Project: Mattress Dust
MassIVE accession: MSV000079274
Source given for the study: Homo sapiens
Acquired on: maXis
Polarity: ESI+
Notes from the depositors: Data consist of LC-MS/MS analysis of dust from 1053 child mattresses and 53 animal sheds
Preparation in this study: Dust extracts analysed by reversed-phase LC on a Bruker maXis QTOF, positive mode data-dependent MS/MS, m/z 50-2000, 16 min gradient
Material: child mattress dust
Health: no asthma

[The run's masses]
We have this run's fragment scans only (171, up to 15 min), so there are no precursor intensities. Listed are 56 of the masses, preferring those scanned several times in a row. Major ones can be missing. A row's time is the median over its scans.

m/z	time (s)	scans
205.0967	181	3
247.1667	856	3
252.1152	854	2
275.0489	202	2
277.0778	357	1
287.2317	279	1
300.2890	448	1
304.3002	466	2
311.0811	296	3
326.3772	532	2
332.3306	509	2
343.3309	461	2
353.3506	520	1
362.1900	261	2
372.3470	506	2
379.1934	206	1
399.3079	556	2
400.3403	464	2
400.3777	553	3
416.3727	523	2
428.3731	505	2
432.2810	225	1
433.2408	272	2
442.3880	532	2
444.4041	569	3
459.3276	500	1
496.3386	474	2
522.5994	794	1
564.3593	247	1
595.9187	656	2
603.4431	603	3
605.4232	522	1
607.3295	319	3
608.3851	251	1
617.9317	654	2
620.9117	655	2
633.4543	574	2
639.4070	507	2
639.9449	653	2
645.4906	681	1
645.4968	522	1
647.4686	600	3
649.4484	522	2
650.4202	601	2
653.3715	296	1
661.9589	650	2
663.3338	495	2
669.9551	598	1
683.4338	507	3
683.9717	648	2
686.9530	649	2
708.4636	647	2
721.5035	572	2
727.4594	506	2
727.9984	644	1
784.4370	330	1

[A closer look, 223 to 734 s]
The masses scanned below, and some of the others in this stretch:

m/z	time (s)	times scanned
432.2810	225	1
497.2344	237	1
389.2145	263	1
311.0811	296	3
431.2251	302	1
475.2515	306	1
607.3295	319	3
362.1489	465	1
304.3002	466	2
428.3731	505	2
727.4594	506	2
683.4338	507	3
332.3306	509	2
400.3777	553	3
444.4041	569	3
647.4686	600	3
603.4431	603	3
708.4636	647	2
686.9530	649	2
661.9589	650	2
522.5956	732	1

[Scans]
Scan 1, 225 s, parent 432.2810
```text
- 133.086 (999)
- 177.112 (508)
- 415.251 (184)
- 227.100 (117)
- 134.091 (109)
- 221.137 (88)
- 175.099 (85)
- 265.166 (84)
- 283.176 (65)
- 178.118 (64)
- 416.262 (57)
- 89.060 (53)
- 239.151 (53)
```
[M+NH4]+ of C18H38O10, probably Nonaethylene glycol, OCCOCCOCCOCCOCCOCCOCCOCCOCCO. Estimated probability 0.90.
Assigned peaks: 89.060 C4H9O2+ from *CCOCCO | 133.086 C6H13O3+ from *CCOCCOCCO | 177.112 C8H17O4+ from *CCOCCOCCOCCO | 221.137 C10H21O5+ from *CCOCCOCCOCCOCCO | 239.151 C10H23O6+ from *OCCOCCOCCOCCOCCO | 283.176 C12H27O7+ from *OCCOCCOCCOCCOCCOCCO | 415.251 C18H39O10+ loss of NH3
Possible structures for C18H38O10 [M+NH4]+ (probability): Nonaethylene glycol, OCCOCCOCCOCCOCCOCCOCCOCCOCCO 0.90 | none of these 0.10

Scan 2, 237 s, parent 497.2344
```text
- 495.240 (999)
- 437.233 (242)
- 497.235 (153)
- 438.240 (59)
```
Tentative composition C20H42KO11+. This ion alone may not settle the call. Some main peaks are unassigned, so the spectrum may be mixed.

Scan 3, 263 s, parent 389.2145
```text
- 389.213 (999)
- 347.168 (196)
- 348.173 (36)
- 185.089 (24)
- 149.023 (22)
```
C17H34NaO8+; most likely C17H34O8 as [M+Na]+. No structure assigned. A better scan would help confirm this. Estimated probability 0.81.
Assigned peaks: 149.023 C8H5O3+ | 347.168 C14H28NaO8+ loss of C3H6 | 389.213 C17H34NaO8+ (precursor)
Possible structures for C17H34O8 [M+Na]+ (probability): CCCCOCCOCCOCCOCCOCCOCCC(=O)O 0.19 | CC(O)COC(C)COC(C)COC(C)COC(C)COCC(=O)O (in silico) 0.05 | none of these 0.76

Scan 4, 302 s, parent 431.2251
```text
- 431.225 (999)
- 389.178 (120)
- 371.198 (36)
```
Tentative composition C15H32N6NaO7+. This ion alone may not settle the call. Estimated probability 0.69.
Assigned peaks: 371.198 C13H28N6NaO5+ loss of C2H4O2 | 389.178 C12H26N6NaO7+ loss of C3H6 | 431.225 C15H32N6NaO7+ (precursor)

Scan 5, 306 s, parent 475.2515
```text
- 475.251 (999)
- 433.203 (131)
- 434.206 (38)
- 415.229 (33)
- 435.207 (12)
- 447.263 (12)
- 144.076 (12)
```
Neutral losses: C3H6 to 433.203, C2H4O2 to 415.229. Formula: undetermined. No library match.

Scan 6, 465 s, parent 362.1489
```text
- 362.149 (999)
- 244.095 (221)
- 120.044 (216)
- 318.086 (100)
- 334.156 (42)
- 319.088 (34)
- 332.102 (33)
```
Neutral losses: CO to 334.156. Candidate ion formulas, none certain: C21H20N3O3+, score 0.48. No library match.

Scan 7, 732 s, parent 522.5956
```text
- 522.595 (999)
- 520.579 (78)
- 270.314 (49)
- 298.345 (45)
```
Ion formula C36H76N+; adduct and structure open. Estimated probability 0.99.
Assigned peaks: 270.314 C18H40N+ | 298.345 C20H44N+ | 522.595 C36H76N+ (precursor)

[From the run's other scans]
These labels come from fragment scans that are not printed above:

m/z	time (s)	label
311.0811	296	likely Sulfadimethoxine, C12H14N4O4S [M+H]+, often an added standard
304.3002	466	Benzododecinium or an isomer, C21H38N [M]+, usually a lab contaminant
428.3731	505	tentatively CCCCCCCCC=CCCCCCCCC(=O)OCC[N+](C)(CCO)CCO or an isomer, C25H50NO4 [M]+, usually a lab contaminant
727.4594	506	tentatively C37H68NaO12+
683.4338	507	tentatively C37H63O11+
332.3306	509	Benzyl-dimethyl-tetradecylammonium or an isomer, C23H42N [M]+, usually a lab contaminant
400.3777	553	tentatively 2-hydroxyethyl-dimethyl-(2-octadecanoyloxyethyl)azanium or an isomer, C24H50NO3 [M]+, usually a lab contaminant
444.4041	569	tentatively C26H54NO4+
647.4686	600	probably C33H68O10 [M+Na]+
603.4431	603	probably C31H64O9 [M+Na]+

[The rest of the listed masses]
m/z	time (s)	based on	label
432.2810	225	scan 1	likely Nonaethylene glycol, C18H38O10 [M+NH4]+, usually a lab contaminant
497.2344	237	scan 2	tentatively C20H42KO11+ (the spectrum may be mixed)
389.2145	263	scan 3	probably C17H34O8 [M+Na]+
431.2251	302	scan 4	tentatively C15H32N6NaO7+
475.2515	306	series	likely a PEG-type polymer or detergent, in a series with steps of C2H4O
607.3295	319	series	likely a PEG-type polymer or detergent, in a series with steps of C2H4O
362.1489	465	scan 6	unlabelled
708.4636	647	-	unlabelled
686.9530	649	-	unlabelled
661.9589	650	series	likely a PEG-type polymer or detergent, in a series with steps of C2H4O
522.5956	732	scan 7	C36H76N+